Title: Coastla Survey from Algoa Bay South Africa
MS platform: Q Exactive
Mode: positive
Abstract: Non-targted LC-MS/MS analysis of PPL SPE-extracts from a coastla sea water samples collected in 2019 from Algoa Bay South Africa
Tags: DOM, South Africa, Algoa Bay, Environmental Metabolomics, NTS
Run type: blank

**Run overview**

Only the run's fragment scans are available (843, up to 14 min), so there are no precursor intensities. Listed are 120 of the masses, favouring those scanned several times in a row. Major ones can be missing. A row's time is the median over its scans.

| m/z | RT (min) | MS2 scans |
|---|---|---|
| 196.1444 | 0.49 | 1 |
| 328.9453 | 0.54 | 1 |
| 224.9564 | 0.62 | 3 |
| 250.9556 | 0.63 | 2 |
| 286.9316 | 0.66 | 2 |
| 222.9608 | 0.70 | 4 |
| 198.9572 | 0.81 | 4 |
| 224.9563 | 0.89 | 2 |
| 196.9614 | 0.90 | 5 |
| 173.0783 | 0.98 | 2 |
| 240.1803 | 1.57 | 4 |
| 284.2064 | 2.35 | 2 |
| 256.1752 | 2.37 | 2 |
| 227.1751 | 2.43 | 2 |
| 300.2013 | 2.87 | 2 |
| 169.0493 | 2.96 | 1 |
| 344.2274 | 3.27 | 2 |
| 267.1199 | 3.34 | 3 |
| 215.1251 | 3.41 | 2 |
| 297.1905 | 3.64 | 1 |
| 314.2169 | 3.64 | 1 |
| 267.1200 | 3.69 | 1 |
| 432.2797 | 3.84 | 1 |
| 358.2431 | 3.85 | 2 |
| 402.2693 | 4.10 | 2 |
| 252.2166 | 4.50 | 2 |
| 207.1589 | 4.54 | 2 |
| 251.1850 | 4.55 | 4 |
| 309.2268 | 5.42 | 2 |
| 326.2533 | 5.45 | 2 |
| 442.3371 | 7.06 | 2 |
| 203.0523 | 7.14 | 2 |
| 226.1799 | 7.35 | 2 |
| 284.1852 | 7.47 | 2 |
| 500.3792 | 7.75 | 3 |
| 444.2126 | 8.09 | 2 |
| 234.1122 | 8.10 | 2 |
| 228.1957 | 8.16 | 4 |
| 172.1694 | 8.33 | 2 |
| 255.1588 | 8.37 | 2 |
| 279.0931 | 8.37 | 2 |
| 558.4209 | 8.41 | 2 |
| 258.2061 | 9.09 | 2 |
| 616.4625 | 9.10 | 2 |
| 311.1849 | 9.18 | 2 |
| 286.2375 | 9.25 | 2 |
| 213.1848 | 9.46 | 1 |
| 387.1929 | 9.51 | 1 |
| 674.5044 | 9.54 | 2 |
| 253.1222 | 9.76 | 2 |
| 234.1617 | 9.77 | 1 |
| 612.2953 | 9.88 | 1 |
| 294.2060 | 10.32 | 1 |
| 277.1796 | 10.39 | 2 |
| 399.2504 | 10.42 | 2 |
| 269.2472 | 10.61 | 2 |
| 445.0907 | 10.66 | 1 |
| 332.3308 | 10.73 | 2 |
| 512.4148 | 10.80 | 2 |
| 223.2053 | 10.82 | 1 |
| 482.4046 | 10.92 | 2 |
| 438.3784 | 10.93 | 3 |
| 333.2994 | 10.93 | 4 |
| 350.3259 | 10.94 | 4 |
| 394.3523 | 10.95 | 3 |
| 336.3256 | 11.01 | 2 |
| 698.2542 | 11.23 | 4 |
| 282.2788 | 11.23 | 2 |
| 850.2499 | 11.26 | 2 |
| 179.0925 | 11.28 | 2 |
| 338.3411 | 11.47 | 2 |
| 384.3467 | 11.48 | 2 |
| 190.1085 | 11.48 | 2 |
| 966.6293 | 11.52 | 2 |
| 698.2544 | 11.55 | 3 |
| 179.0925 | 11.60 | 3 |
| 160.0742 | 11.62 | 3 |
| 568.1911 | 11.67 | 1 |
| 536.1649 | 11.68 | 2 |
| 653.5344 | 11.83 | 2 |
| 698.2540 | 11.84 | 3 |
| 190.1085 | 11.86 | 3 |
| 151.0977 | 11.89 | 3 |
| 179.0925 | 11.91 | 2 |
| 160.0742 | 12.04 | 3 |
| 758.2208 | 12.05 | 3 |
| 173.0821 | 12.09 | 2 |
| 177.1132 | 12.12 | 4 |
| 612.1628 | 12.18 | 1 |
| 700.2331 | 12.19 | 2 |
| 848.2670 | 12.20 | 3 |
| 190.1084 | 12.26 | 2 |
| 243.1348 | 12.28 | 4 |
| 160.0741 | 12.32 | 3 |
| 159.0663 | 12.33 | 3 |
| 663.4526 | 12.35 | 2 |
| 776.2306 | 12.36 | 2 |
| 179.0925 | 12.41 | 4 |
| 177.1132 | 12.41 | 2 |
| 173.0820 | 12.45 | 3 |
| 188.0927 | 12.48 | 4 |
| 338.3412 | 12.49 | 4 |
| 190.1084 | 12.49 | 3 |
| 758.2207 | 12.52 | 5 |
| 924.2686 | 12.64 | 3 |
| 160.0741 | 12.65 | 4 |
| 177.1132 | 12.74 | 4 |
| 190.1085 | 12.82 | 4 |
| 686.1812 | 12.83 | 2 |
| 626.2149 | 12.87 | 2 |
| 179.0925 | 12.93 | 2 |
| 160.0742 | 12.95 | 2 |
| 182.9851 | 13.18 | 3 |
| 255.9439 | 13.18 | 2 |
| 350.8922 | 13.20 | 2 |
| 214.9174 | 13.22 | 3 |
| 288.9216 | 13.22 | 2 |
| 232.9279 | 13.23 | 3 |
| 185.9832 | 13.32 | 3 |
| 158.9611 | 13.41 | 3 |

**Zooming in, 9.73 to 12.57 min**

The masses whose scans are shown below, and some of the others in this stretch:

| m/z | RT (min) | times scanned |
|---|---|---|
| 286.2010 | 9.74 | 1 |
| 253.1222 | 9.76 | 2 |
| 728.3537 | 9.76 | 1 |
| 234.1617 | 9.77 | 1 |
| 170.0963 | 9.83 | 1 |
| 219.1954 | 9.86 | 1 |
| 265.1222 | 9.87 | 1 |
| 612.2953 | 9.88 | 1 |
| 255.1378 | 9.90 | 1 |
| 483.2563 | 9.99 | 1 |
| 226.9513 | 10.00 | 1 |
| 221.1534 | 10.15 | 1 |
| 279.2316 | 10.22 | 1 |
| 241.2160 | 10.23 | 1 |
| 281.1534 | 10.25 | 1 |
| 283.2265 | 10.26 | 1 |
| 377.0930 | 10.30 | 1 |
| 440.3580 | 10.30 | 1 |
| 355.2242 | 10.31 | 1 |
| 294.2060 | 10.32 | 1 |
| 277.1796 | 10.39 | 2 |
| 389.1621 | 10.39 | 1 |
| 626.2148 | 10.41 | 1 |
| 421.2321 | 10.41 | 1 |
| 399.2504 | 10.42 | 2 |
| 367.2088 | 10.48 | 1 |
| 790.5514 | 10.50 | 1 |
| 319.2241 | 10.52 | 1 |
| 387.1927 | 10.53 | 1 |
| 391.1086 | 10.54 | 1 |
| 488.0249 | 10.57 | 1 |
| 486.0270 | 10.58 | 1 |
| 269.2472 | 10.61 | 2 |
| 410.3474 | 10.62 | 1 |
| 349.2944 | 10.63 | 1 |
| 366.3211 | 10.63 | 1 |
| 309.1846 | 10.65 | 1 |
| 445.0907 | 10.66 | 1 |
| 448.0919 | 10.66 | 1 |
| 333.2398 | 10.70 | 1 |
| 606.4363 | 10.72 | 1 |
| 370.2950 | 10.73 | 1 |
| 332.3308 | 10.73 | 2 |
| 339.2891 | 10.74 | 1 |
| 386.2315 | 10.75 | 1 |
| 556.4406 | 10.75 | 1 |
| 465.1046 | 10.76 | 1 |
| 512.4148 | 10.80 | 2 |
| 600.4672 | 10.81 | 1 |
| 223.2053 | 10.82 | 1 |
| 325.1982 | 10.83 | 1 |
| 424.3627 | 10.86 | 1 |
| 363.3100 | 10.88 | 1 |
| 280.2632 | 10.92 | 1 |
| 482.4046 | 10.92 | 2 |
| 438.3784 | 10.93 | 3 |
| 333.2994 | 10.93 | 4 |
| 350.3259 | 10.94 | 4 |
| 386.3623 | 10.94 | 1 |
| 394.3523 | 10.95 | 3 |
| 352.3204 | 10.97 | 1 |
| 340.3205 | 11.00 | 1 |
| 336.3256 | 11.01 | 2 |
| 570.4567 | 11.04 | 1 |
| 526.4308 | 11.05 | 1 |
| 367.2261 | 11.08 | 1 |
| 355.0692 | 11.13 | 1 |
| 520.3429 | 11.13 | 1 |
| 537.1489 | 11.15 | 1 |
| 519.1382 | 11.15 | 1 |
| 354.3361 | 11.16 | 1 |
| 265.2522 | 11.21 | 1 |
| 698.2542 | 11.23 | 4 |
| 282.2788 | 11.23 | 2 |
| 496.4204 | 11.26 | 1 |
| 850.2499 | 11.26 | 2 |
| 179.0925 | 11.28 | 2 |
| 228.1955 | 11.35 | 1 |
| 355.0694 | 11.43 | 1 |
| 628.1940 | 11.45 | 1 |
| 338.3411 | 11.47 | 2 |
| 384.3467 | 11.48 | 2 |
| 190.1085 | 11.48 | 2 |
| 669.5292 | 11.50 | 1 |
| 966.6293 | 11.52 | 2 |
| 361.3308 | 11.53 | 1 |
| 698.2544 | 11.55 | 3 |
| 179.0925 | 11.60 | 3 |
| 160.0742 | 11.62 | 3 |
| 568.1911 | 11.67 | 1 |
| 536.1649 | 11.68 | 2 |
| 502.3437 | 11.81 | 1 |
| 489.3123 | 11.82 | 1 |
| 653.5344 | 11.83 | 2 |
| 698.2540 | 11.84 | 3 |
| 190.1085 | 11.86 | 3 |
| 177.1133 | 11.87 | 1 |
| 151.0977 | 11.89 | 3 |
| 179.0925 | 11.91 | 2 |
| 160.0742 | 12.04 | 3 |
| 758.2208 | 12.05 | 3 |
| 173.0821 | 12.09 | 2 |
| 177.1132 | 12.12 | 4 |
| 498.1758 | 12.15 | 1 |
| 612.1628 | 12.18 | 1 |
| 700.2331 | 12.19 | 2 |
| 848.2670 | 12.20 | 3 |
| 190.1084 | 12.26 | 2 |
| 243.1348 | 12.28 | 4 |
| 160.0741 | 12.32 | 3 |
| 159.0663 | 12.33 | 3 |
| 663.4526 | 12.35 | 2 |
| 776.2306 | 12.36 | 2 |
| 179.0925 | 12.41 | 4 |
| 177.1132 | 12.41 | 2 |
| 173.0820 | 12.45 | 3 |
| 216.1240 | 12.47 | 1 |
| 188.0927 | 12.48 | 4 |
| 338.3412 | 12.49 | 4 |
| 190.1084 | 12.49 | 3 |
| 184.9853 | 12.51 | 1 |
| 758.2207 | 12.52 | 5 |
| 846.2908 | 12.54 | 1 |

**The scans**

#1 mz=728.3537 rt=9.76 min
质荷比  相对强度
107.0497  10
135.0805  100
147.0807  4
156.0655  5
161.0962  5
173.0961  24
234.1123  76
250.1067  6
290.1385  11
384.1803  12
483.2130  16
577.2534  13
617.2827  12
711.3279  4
Ion C41H50N3O9+, likely [M+NH4]+ of C41H46N2O9; structure open. Class: Benzene and substituted derivatives.
Peaks:
107.0497 = C7H7O+
135.0805 = C9H11O+
156.0655 = C7H10NO3+
161.0962 = C11H13O+
173.0961 = C12H13O+
234.1123 = C13H16NO3+
290.1385 = C16H20NO4+
384.1803 = C22H26NO5+
483.2130 = C26H31N2O7+

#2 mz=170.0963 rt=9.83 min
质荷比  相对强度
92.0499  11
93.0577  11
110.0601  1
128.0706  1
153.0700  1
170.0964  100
Composition C12H12N+; not identified further.
Peaks:
92.0499 = C6H6N+ loss of C6H6
93.0577 = C6H7N+•
153.0700 = C12H9+ loss of NH3
170.0964 = C12H12N+ precursor

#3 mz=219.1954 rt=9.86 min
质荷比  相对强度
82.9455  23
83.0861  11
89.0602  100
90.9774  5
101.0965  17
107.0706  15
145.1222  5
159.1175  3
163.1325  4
[M+H]+ of C12H26O3; a weak lead is 1-[2-(2-butoxyethoxy)ethoxy]butane, CCCCOCCOCCOCCCC or something close to it. Class: Organooxygen compounds.
Peaks:
83.0861 = C6H11+
101.0965 = C6H13O+
107.0706 = C4H11O3+
145.1222 = C8H17O2+ loss of C4H10O
163.1325 = C8H19O3+ loss of C4H8

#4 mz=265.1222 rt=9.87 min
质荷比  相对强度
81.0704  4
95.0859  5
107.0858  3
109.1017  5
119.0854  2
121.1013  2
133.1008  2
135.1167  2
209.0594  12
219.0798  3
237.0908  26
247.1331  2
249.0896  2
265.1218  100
Composition C18H17O2+; not identified further.
Peaks:
81.0704 = C6H9+
95.0859 = C7H11+
107.0858 = C8H11+
119.0854 = C9H11+
133.1008 = C10H13+
209.0594 = C14H9O2+ loss of C4H8
237.0908 = C16H13O2+ loss of C2H4
265.1218 = C18H17O2+ precursor

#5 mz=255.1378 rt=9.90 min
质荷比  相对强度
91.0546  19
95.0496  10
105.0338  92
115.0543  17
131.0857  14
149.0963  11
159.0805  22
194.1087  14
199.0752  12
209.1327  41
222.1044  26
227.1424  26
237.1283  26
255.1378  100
Composition C17H19O2+; not identified further.
Peaks:
91.0546 = C7H7+
95.0496 = C6H7O+
105.0338 = C7H5O+
115.0543 = C9H7+
131.0857 = C10H11+
149.0963 = C10H13O+
159.0805 = C11H11O+ loss of C6H8O
194.1087 = C15H14+•
199.0752 = C13H11O2+ loss of C4H8
209.1327 = C16H17+ loss of CH2O2
222.1044 = C16H14O+•
237.1283 = C17H17O+ loss of H2O
255.1378 = C17H19O2+ precursor

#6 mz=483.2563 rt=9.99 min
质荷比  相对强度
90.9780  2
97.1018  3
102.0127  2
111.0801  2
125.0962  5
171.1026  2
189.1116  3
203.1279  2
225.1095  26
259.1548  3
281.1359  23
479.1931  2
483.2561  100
Ion C23H40NaO9+, likely [M+Na]+ of C23H40O9; structure open. Class: Glycerolipids.
Peaks:
97.1018 = C7H13+
111.0801 = C7H11O+
125.0962 = C8H13O+
171.1026 = C9H15O3+
203.1279 = C10H19O4+
225.1095 = C10H18NaO4+
259.1548 = C13H23O5+
281.1359 = C13H22NaO5+
483.2561 = C23H40NaO9+ precursor

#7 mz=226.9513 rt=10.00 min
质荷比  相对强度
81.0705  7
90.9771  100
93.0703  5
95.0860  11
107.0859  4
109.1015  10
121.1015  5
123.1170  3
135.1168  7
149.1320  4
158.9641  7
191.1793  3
Reads as salt cluster ion.

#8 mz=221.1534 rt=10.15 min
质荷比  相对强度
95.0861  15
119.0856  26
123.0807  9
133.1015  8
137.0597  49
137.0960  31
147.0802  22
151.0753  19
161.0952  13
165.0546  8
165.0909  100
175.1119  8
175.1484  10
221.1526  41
Tentatively 2,6-Di-tert-butyl-1,4-benzoquinone, CC(C)(C)C1=CC(=O)C=C(C(C)(C)C)C1=O (C14H20O2, [M+H]+).
Peaks:
95.0861 = C7H11+
119.0856 = C9H11+
123.0807 = C8H11O+ loss of C6H10O
133.1015 = C10H13+ loss of C4H8O2
137.0597 = C8H9O2+ loss of C6H12
137.0960 = C9H13O+ loss of C5H8O
147.0802 = C10H11O+ loss of C4H10O
151.0753 = C9H11O2+ loss of C5H10
165.0909 = C10H13O2+ loss of C4H8
175.1119 = C12H15O+ loss of C2H6O
175.1484 = C13H19+ loss of CH2O2
221.1526 = C14H21O2+ precursor
Possible structures for C14H20O2 [M+H]+ (probability):
2,6-Di-tert-butyl-1,4-benzoquinone, CC(C)(C)C1=CC(=O)C=C(C(C)(C)C)C1=O (0.61)
CC(C)(C)C1=CC(=O)C(C(C)(C)C)=CC1=O (0.07)
2,2,5,7,8-Pentamethyl-6-chromanol, Cc1c(C)c2c(c(C)c1O)CCC(C)(C)O2 (0.06)
2,6-di(butan-2-yl)cyclohexa-2,5-diene-1,4-dione, CCC(C)C1=CC(=O)C=C(C(C)CC)C1=O (0.04)
not listed (0.22)

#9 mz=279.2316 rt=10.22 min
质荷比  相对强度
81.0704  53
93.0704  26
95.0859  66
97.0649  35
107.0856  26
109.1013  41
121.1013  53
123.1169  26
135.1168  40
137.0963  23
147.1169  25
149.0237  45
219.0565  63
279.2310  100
Composition C18H31O2+; not identified further.
Peaks:
81.0704 = C6H9+
93.0704 = C7H9+
95.0859 = C7H11+
97.0649 = C6H9O+
107.0856 = C8H11+
109.1013 = C8H13+
121.1013 = C9H13+
123.1169 = C9H15+
135.1168 = C10H15+
137.0963 = C9H13O+
147.1169 = C11H15+
279.2310 = C18H31O2+ precursor

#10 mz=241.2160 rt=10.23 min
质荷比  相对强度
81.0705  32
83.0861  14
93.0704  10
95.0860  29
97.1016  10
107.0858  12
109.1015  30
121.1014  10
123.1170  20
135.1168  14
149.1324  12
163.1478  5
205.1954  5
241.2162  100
Level 3: related to FA 20:2, with -C5H8 (-68.0626 Da). Formula C15H28O2, [M+H]+. The formula is firmer than the structure.
Peaks:
81.0705 = C6H9+
83.0861 = C6H11+
93.0704 = C7H9+
95.0860 = C7H11+
97.1016 = C7H13+
107.0858 = C8H11+
109.1015 = C8H13+
121.1014 = C9H13+
123.1170 = C9H15+
163.1478 = C12H19+
205.1954 = C15H25+ loss of 2 H2O
241.2162 = C15H29O2+ precursor

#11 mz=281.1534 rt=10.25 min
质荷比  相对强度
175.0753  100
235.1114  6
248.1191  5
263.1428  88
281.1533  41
Ion C19H21O2+, likely [M+H]+ of C19H20O2; structure open.
Peaks:
175.0753 = C11H11O2+
235.1114 = C17H15O+ loss of C2H6O
263.1428 = C19H19O+ loss of H2O
281.1533 = C19H21O2+ precursor

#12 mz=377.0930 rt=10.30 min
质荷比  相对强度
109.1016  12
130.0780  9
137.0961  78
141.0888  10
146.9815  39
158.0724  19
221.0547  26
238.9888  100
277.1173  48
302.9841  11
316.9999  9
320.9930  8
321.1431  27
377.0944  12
By mass alone: 137.0961 C9H13O+, 109.1016 C8H13+.

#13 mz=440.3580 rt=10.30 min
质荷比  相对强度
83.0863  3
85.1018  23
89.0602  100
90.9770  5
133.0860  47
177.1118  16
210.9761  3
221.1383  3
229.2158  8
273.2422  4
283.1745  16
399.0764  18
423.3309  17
Ion C22H50NO7+, likely [M+NH4]+ of C22H46O7; structure open. Class: Organooxygen compounds.
Peaks:
85.1018 = C6H13+
89.0602 = C4H9O2+
133.0860 = C6H13O3+
177.1118 = C8H17O4+
Possible structures for C22H46O7 [M+NH4]+ (probability):
CCCCCCCCCCOCCOCCOCCOCCOCCOCCO (0.45)
CC(C)CCCCCCCOCCOCCOCCOCCOCCOCCO (0.06)
not listed (0.49)

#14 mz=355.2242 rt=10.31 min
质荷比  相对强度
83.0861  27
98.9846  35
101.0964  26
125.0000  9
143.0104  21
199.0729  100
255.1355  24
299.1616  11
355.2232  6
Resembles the [M+H]+ spectrum of Bis(2-butoxyethyl) hydrogen phosphate (CCCCOCCOP(=O)(O)OCCOCCCC, m/z 299.1618); the precursor differs by +C4H8. Formula C16H35O6P, [M+H]+. The scaffold is a hypothesis.
Peaks:
83.0861 = C6H11+
98.9846 = H4O4P+
101.0964 = C6H13O+
143.0104 = C2H8O5P+
199.0729 = C6H16O5P+
255.1355 = C10H24O5P+
299.1616 = C12H28O6P+ loss of C4H8
355.2232 = C16H36O6P+ precursor

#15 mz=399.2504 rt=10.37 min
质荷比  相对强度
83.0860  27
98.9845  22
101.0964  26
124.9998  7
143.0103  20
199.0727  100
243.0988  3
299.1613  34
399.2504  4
Composition C18H40O7P+; not identified further. Class: Organic phosphoric acids and derivatives.
Peaks:
83.0860 = C6H11+
98.9845 = H4O4P+
101.0964 = C6H13O+
124.9998 = C2H6O4P+
143.0103 = C2H8O5P+
199.0727 = C6H16O5P+
399.2504 = C18H40O7P+ precursor

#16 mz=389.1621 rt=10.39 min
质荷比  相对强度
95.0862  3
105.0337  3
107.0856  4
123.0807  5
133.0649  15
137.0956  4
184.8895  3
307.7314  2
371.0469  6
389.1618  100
Composition C25H22N2NaO+; not identified further. Another ion of the same compound would help confirm this.
Peaks:
95.0862 = C7H11+
105.0337 = C7H5O+
107.0856 = C8H11+
123.0807 = C8H11O+
133.0649 = C9H9O+
137.0956 = C9H13O+
389.1618 = C25H22N2NaO+ precursor

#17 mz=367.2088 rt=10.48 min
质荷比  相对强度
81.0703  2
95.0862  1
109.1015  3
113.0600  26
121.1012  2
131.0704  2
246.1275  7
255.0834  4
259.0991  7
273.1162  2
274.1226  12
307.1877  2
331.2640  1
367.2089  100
Ion C18H32NaO6+, likely [M+Na]+ of C18H32O6; structure open.

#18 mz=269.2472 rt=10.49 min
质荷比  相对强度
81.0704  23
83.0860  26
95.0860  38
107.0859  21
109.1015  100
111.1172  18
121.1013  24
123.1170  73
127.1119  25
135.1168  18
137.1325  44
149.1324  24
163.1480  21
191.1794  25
Ion C17H33O2+, likely [M+H]+ of C17H32O2; structure open.
Peaks:
81.0704 = C6H9+
83.0860 = C6H11+
95.0860 = C7H11+
107.0859 = C8H11+
109.1015 = C8H13+
111.1172 = C8H15+
121.1013 = C9H13+
123.1170 = C9H15+
127.1119 = C8H15O+
135.1168 = C10H15+
137.1325 = C10H17+
191.1794 = C14H23+

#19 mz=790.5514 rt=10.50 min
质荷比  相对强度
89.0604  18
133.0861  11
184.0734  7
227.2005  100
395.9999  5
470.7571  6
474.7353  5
[M+NH4]+ of C38H76O15; a weak lead is CCCCCCCCCCCC(=O)OCCOCCOCCOCCOCCOCCOCCOCCOCCOCCOCCOCCOCCO or something close to it.
Peaks:
89.0604 = C4H9O2+
133.0861 = C6H13O3+
227.2005 = C14H27O2+

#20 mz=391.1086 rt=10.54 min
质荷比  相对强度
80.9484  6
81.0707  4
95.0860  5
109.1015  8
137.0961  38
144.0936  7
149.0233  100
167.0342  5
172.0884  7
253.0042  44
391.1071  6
By mass alone: 149.0233 C8H5O3+, 137.0961 C9H13O+, 109.1015 C8H13+. Possible markers: 149.0233 (phthalate).

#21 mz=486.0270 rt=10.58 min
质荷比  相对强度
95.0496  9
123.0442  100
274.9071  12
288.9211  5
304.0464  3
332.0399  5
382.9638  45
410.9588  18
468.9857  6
By mass alone: 123.0442 C7H7O2+, 95.0496 C6H7O+.

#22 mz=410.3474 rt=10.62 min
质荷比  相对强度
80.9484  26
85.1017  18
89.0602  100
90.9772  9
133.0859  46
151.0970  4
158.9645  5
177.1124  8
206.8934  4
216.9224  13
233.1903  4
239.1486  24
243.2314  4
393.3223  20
[M+NH4]+ of C21H44O6; a weak lead is 2-[2-[2-[2-(2-undecoxyethoxy)ethoxy]ethoxy]ethoxy]ethanol, CCCCCCCCCCCOCCOCCOCCOCCOCCO or something close to it. Class: Organooxygen compounds.
Peaks:
85.1017 = C6H13+
151.0970 = C6H15O4+
393.3223 = C21H45O6+ loss of NH3

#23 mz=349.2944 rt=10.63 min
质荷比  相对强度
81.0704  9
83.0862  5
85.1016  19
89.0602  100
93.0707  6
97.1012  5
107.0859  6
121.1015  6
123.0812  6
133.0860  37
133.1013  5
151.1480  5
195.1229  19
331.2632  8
[M+H]+ of C19H40O5; a weak lead is 2-[2-[2-(2-undecoxyethoxy)ethoxy]ethoxy]ethanol, CCCCCCCCCCCOCCOCCOCCOCCO or something close to it. Class: Organooxygen compounds.
Peaks:
81.0704 = C6H9+
83.0862 = C6H11+
85.1016 = C6H13+
93.0707 = C7H9+
97.1012 = C7H13+
107.0859 = C8H11+
121.1015 = C9H13+
123.0812 = C8H11O+
133.1013 = C10H13+
151.1480 = C11H19+
195.1229 = C8H19O5+

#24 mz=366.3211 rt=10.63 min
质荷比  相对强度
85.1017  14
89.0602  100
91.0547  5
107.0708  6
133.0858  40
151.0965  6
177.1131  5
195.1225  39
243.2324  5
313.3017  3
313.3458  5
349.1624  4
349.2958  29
Comes out with scan 23, and together they fit one molecule, C19H40O5, as [M+H]+ there and [M+NH4]+ here. So this ion is probably C19H44NO5+.
Peaks:
85.1017 = C6H13+
91.0547 = C7H7+
107.0708 = C4H11O3+
151.0965 = C6H15O4+
195.1225 = C8H19O5+
349.2958 = C19H41O5+ loss of NH3
Possible structures for C19H40O5 [M+NH4]+ (probability):
2-[2-[2-(2-undecoxyethoxy)ethoxy]ethoxy]ethanol, CCCCCCCCCCCOCCOCCOCCOCCO (0.49)
not listed (0.51)

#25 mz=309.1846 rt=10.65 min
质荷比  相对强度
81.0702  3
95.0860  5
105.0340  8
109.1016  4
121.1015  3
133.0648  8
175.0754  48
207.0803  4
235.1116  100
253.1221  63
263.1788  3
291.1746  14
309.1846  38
Composition C21H25O2+; not identified further.
Peaks:
95.0860 = C7H11+
105.0340 = C7H5O+
109.1016 = C8H13+
133.0648 = C9H9O+
175.0754 = C11H11O2+
235.1116 = C17H15O+ loss of C4H10O
253.1221 = C17H17O2+ loss of C4H8
291.1746 = C21H23O+ loss of H2O
309.1846 = C21H25O2+ precursor

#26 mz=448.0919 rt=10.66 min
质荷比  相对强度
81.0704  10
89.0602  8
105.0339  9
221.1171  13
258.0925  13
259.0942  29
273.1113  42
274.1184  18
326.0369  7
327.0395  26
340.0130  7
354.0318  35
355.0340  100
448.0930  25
By mass alone: 89.0602 C4H9O2+, 81.0704 C6H9+.

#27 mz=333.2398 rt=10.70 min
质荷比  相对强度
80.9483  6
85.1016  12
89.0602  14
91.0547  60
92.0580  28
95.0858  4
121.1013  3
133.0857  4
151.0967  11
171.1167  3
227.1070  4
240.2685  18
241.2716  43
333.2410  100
Best ion formula, uncertain: C19H34NaO3+.

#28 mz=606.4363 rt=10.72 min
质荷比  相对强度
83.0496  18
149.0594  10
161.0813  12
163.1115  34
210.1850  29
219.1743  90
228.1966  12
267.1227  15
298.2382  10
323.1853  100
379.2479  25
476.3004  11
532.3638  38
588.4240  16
Ion C35H60NO7+, likely [M+H]+ of C35H59NO7; structure open.
Peaks:
83.0496 = C5H7O+
149.0594 = C9H9O2+
161.0813 = C7H13O4+
163.1115 = C11H15O+
210.1850 = C13H24NO+
219.1743 = C15H23O+
228.1966 = C13H26NO2+
267.1227 = C14H19O5+
298.2382 = C17H32NO3+
323.1853 = C18H27O5+
379.2479 = C22H35O5+
476.3004 = C27H42NO6+
532.3638 = C31H50NO6+ loss of C4H10O

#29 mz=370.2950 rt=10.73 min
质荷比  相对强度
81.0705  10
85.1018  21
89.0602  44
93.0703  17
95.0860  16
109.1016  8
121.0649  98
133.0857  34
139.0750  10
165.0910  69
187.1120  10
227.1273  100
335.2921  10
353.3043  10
Ion C21H40NO4+, likely [M+NH4]+ of C21H36O4; structure open. Class: Phenol ethers.
Peaks:
81.0705 = C6H9+
85.1018 = C6H13+
93.0703 = C7H9+
95.0860 = C7H11+
109.1016 = C8H13+
121.0649 = C8H9O+
139.0750 = C8H11O2+
165.0910 = C10H13O2+
187.1120 = C13H15O+
Possible structures for C21H36O4 [M+NH4]+ (probability):
CCCCCCC(C)(C)c1ccc(OCCOCCOCCO)cc1 (0.29)
not listed (0.71)

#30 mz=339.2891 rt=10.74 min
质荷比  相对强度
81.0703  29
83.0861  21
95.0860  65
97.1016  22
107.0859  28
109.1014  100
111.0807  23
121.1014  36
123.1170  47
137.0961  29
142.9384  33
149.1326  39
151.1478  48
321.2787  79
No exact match. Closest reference: FA 18:2 ([M+H]+ 281.2475), shifted by +58.0419 (+C3H6O). That gives C21H38O3 ([M+H]+). The scaffold is a hypothesis.
Peaks:
81.0703 = C6H9+
83.0861 = C6H11+
95.0860 = C7H11+
97.1016 = C7H13+
107.0859 = C8H11+
109.1014 = C8H13+
111.0807 = C7H11O+
121.1014 = C9H13+
123.1170 = C9H15+
137.0961 = C9H13O+
149.1326 = C11H17+
151.1478 = C11H19+
321.2787 = C21H37O2+ loss of H2O

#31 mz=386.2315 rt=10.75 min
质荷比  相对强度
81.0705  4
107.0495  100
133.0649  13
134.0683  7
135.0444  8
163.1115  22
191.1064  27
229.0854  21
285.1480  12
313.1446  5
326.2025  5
Ion C23H32NO4+, likely [M+NH4]+ of C23H28O4; structure open. Class: Benzene and substituted derivatives.
Peaks:
107.0495 = C7H7O+
133.0649 = C9H9O+
135.0444 = C8H7O2+
163.1115 = C11H15O+
191.1064 = C12H15O2+
313.1446 = C19H21O4+ loss of C4H11N
Possible structures for C23H28O4 [M+NH4]+ (probability):
CC(C)(C)c1cc(C=O)cc(Cc2cc(C=O)cc(C(C)(C)C)c2O)c1O (0.12)
CC(C)(C)c1cc(Cc2ccc(OC=O)c(C(C)(C)C)c2)ccc1OC=O (in silico) (0.03)
not listed (0.85)

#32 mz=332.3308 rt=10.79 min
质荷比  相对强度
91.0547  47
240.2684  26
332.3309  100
Composition C23H42N+; not identified further. Class: Benzene and substituted derivatives.
Peaks:
91.0547 = C7H7+
240.2684 = C16H34N+ loss of C7H8
332.3309 = C23H42N+ precursor

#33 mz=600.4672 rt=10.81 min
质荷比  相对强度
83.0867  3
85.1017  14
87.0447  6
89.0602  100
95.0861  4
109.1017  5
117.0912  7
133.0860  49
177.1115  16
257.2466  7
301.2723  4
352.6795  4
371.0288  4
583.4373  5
C30H62O10, [M+NH4]+: Polidocanol or an isomer (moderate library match). CCCCCCCCCCCCOCCOCCOCCOCCOCCOCCOCCOCCOCCO Chain isomers are possible. Belongs to Organooxygen compounds.
Peaks:
85.1017 = C6H13+
89.0602 = C4H9O2+
117.0912 = C6H13O2+
133.0860 = C6H13O3+

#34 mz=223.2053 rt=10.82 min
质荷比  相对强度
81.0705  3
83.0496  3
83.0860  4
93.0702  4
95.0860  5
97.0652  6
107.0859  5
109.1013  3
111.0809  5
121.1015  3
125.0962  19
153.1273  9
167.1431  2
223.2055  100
Composition C15H27O+; not identified further.
Peaks:
81.0705 = C6H9+
83.0496 = C5H7O+
83.0860 = C6H11+
93.0702 = C7H9+
95.0860 = C7H11+
97.0652 = C6H9O+
107.0859 = C8H11+
109.1013 = C8H13+
111.0809 = C7H11O+
121.1015 = C9H13+
125.0962 = C8H13O+ loss of C7H14
153.1273 = C10H17O+ loss of C5H10
167.1431 = C11H19O+ loss of C4H8
223.2055 = C15H27O+ precursor

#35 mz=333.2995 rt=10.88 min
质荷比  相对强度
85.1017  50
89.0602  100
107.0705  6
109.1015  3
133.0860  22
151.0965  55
Composition C19H41O4+; not identified further. Class: Organooxygen compounds.
Peaks:
85.1017 = C6H13+
107.0705 = C4H11O3+
151.0965 = C6H15O4+

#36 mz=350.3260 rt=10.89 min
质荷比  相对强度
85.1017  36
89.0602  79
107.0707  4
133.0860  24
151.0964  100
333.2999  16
[M+NH4]+ of C19H40O4; a weak lead is 2-[2-(2-tridecoxyethoxy)ethoxy]ethanol, CCCCCCCCCCCCCOCCOCCOCCO or something close to it. Class: Organooxygen compounds.
Peaks:
85.1017 = C6H13+
107.0707 = C4H11O3+
151.0964 = C6H15O4+
333.2999 = C19H41O4+ loss of NH3

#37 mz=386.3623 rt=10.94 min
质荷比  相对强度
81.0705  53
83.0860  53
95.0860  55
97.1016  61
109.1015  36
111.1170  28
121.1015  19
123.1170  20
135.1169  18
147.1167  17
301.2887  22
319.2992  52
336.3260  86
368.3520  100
Ion C23H48NO3+, likely [M+H]+ of C23H47NO3; structure open. Class: Fatty Acyls.
Peaks:
81.0705 = C6H9+
83.0860 = C6H11+
95.0860 = C7H11+
97.1016 = C7H13+
109.1015 = C8H13+
111.1170 = C8H15+
121.1015 = C9H13+
123.1170 = C9H15+
135.1169 = C10H15+
147.1167 = C11H15+
336.3260 = C22H42NO+

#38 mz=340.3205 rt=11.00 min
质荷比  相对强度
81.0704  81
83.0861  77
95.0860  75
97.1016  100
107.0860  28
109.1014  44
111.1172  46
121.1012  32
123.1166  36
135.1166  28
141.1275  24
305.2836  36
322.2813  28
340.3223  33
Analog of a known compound (NCCCCCCCCCCCCCCCC(=O)C1CCCCC1); mass difference +1.9793, +O -CH2. Ion C21H42NO2+, neutral C21H41NO2. Treat the relationship as a lead only.
Peaks:
81.0704 = C6H9+
83.0861 = C6H11+
95.0860 = C7H11+
97.1016 = C7H13+
107.0860 = C8H11+
109.1014 = C8H13+
111.1172 = C8H15+
121.1012 = C9H13+
123.1166 = C9H15+
135.1166 = C10H15+
340.3223 = C21H42NO2+ precursor

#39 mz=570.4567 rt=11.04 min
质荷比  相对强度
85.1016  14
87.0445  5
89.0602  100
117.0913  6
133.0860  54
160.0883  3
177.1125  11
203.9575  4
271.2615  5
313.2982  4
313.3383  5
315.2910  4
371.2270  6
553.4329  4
Ion C29H64NO9+, likely [M+NH4]+ of C29H60O9; structure open. Class: Organooxygen compounds.
Peaks:
85.1016 = C6H13+
87.0445 = C4H7O2+
89.0602 = C4H9O2+
117.0913 = C6H13O2+
133.0860 = C6H13O3+
177.1125 = C8H17O4+
553.4329 = C29H61O9+ loss of NH3

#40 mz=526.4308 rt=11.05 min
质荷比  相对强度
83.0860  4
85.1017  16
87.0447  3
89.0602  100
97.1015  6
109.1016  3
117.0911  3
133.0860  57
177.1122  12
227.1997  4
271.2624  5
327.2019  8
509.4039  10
Ion C27H60NO8+, likely [M+NH4]+ of C27H56O8; structure open. Class: Organooxygen compounds.
Peaks:
85.1017 = C6H13+
97.1015 = C7H13+
327.2019 = C14H31O8+
Possible structures for C27H56O8 [M+NH4]+ (probability):
CCCCCCCCCCCCCOCCOCCOCCOCCOCCOCCOCCO (0.19)
CCCCCCCCCCCC(C)OCCOCCOCCOCCOCCOCCOCCO (in silico) (0.10)
not listed (0.71)

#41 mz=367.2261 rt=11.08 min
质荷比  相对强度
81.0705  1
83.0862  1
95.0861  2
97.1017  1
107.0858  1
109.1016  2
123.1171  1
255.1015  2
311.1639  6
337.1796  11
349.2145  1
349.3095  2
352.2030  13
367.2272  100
Ion C24H31O3+, likely [M+H]+ of C24H30O3; structure open.
Peaks:
81.0705 = C6H9+
83.0862 = C6H11+
95.0861 = C7H11+
97.1017 = C7H13+
107.0858 = C8H11+
109.1016 = C8H13+
123.1171 = C9H15+
255.1015 = C16H15O3+
311.1639 = C20H23O3+ loss of C4H8
337.1796 = C22H25O3+ loss of C2H6
367.2272 = C24H31O3+ precursor

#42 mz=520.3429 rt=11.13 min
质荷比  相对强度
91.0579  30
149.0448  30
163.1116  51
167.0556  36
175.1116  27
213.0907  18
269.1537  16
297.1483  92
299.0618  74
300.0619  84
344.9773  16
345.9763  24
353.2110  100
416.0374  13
Ion C33H46NO4+, likely [M+NH4]+ of C33H42O4; structure open. Much of the strong signal is not assigned to this ion.

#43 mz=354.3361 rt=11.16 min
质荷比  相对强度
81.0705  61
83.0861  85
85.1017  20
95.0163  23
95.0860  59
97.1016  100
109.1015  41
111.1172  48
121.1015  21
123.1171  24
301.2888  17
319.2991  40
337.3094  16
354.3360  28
Composition C22H44NO2+; not identified further.
Peaks:
81.0705 = C6H9+
83.0861 = C6H11+
85.1017 = C6H13+
95.0860 = C7H11+
97.1016 = C7H13+
109.1015 = C8H13+
111.1172 = C8H15+
121.1015 = C9H13+
123.1171 = C9H15+
301.2888 = C22H37+ loss of 2 H2O + NH3
354.3360 = C22H44NO2+ precursor

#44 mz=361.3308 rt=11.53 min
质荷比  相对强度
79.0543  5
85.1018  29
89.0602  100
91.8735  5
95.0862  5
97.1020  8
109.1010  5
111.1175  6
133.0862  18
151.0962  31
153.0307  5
Likely 2-[2-(2-pentadecoxyethoxy)ethoxy]ethanol, CCCCCCCCCCCCCCCOCCOCCOCCO or a close isomer (C21H44O4, [M+H]+). Class: Organooxygen compounds.
Peaks:
79.0543 = C6H7+
85.1018 = C6H13+
95.0862 = C7H11+
97.1020 = C7H13+
109.1010 = C8H13+
111.1175 = C8H15+
151.0962 = C6H15O4+

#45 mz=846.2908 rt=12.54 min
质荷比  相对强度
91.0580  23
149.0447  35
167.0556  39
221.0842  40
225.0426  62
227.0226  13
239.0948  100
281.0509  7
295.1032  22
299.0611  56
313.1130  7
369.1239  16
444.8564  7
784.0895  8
Reads as siloxane background ion.

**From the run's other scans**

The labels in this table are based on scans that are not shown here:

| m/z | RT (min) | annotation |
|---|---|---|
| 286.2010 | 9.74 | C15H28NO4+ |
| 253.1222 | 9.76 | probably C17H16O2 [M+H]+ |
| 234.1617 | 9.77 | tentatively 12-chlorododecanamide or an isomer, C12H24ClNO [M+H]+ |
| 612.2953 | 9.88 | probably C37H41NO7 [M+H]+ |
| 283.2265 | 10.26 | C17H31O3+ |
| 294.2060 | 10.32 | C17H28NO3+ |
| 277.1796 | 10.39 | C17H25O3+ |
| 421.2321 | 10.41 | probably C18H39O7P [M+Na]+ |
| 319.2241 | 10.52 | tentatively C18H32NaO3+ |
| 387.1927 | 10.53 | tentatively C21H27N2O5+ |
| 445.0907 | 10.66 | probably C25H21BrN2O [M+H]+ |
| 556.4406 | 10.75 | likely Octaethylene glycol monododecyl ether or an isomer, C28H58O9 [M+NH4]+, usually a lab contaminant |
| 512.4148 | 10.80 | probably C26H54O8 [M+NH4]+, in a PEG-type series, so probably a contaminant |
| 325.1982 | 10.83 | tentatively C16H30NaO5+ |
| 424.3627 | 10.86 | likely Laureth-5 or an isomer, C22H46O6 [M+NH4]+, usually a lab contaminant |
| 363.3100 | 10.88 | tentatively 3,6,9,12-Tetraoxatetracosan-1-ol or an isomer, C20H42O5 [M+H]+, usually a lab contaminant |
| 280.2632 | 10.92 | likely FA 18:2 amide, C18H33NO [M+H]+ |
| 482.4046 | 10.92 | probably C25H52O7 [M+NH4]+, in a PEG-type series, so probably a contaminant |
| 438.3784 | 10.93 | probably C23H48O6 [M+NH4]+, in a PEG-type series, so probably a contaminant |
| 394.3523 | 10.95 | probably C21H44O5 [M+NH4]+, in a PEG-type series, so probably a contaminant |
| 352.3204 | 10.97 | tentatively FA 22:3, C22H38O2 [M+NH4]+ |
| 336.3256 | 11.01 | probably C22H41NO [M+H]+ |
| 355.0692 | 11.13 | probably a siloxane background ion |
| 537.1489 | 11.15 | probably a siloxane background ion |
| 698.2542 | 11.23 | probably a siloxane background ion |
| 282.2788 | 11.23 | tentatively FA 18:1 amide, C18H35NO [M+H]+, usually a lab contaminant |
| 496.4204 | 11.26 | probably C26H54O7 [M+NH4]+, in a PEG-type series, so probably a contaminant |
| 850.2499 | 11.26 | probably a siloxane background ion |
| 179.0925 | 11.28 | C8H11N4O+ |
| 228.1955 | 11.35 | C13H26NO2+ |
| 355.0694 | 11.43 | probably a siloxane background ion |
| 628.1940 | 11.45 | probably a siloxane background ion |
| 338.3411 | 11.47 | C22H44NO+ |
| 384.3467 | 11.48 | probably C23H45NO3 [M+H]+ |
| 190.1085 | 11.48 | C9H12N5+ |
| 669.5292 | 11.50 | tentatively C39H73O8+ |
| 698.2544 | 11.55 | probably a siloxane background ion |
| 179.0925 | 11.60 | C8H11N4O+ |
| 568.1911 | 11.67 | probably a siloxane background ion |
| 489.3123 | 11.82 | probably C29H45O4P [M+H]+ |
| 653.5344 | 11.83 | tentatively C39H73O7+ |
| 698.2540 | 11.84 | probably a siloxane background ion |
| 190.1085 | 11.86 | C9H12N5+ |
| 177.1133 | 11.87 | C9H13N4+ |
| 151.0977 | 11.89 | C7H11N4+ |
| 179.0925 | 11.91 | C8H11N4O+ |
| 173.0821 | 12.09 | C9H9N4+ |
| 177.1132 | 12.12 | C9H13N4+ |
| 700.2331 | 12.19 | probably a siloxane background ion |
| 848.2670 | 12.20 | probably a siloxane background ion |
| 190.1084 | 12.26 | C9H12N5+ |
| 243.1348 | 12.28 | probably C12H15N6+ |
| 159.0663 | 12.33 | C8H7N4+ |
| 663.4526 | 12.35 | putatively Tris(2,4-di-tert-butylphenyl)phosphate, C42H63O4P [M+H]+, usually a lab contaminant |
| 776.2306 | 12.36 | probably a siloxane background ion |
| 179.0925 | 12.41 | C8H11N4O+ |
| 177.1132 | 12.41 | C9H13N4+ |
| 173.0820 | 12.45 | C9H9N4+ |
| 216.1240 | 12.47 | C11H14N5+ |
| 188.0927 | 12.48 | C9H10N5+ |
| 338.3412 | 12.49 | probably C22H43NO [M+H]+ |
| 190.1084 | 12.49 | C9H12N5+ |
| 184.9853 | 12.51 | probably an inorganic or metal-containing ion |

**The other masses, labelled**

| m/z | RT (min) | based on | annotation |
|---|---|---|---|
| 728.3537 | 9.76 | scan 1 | probably C41H46N2O9 [M+NH4]+ |
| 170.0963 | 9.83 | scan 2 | C12H12N+ |
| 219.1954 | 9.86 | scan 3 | tentatively 1-[2-(2-butoxyethoxy)ethoxy]butane or an isomer, C12H26O3 [M+H]+, usually a lab contaminant |
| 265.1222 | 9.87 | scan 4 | C18H17O2+ |
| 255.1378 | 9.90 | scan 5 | C17H19O2+ |
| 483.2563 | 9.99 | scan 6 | probably C23H40O9 [M+Na]+ |
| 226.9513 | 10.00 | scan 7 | probably a salt cluster ion |
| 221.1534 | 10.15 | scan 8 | tentatively 2,6-Di-tert-butyl-1,4-benzoquinone, C14H20O2 [M+H]+, usually a lab contaminant |
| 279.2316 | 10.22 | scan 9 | C18H31O2+ |
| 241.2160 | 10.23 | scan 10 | probably C15H28O2 [M+H]+ |
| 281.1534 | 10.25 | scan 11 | probably C19H20O2 [M+H]+ |
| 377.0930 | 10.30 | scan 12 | no label |
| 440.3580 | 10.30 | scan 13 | probably C22H46O7 [M+NH4]+ |
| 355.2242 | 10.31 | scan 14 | probably C16H35O6P [M+H]+ |
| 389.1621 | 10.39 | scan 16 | probably C25H22N2NaO+ |
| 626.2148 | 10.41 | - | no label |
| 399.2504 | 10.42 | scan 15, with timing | probably [M+H]+ of the molecule that gives 421.2321 (C18H39O7P) |
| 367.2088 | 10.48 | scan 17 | probably C18H32O6 [M+Na]+ |
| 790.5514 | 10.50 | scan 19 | tentatively CCCCCCCCCCCC(=O)OCCOCCOCCOCCOCCOCCOCCOCCOCCOCCOCCOCCOCCO or an isomer, C38H76O15 [M+NH4]+, usually a lab contaminant |
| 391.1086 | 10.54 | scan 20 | no label |
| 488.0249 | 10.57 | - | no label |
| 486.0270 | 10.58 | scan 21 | no label |
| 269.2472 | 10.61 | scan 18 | probably C17H32O2 [M+H]+ |
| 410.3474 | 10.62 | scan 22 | tentatively 2-[2-[2-[2-(2-undecoxyethoxy)ethoxy]ethoxy]ethoxy]ethanol or an isomer, C21H44O6 [M+NH4]+, usually a lab contaminant |
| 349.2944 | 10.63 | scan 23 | tentatively 2-[2-[2-(2-undecoxyethoxy)ethoxy]ethoxy]ethanol or an isomer, C19H40O5 [M+H]+, usually a lab contaminant |
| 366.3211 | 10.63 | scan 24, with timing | probably [M+NH4]+ of the molecule that gives 349.2944 (C19H40O5), usually a lab contaminant |
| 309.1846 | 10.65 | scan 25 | C21H25O2+ |
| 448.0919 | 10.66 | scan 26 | no label |
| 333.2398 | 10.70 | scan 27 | tentatively C19H34NaO3+ |
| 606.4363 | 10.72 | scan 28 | probably C35H59NO7 [M+H]+ |
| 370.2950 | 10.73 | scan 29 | probably C21H36O4 [M+NH4]+ |
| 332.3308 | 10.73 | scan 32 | C23H42N+ |
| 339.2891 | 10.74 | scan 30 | probably C21H38O3 [M+H]+ |
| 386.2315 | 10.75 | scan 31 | probably C23H28O4 [M+NH4]+ |
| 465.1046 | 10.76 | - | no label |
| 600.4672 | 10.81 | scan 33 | tentatively Polidocanol or an isomer, C30H62O10 [M+NH4]+, usually a lab contaminant |
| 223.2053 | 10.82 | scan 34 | C15H27O+ |
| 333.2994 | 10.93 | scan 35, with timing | probably [M+H]+ of the molecule that gives 350.3259 (tentatively 2-[2-(2-tridecoxyethoxy)ethoxy]ethanol or an isomer), usually a lab contaminant |
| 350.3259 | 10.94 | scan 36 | tentatively 2-[2-(2-tridecoxyethoxy)ethoxy]ethanol or an isomer, C19H40O4 [M+NH4]+, usually a lab contaminant |
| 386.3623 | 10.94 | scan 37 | probably C23H47NO3 [M+H]+ |
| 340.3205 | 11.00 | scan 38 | C21H42NO2+ |
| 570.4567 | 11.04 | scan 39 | probably C29H60O9 [M+NH4]+, in a PEG-type series, so probably a contaminant |
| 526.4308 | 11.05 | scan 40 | probably C27H56O8 [M+NH4]+, in a PEG-type series, so probably a contaminant |
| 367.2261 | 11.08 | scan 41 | probably C24H30O3 [M+H]+ |
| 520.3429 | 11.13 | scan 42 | probably C33H42O4 [M+NH4]+ (the spectrum may be mixed) |
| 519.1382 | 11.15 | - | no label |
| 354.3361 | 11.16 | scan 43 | C22H44NO2+ |
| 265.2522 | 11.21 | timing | probably [M+H-NH3]+ of the molecule that gives 282.2788 (tentatively FA 18:1 amide), usually a lab contaminant |
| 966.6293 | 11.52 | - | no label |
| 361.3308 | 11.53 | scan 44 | likely 2-[2-(2-pentadecoxyethoxy)ethoxy]ethanol or an isomer, C21H44O4 [M+H]+, usually a lab contaminant |
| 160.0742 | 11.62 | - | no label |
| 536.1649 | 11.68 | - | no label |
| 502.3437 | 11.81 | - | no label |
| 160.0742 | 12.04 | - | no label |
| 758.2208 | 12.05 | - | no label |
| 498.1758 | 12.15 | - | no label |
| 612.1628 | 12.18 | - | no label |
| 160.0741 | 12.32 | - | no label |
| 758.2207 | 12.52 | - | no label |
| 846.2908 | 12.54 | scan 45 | probably a siloxane background ion |

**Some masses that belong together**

- At 10.41 min, 2 masses probably come from one molecule, C18H39O7P: 421.2321 [M+Na]+ and 399.2504 [M+H]+.
- At 10.63 min, 2 masses probably come from one molecule, tentatively 2-[2-[2-(2-undecoxyethoxy)ethoxy]ethoxy]ethanol or an isomer (C19H40O5), usually a lab contaminant: 349.2944 [M+H]+ and 366.3211 [M+NH4]+.
- At 10.94 min, 2 masses probably come from one molecule, tentatively 2-[2-(2-tridecoxyethoxy)ethoxy]ethanol or an isomer (C19H40O4), usually a lab contaminant: 350.3259 [M+NH4]+ and 333.2994 [M+H]+.
- At 11.23 min, 2 masses probably come from one molecule, tentatively FA 18:1 amide (C18H35NO), usually a lab contaminant: 282.2788 [M+H]+ and 265.2522 [M+H-NH3]+.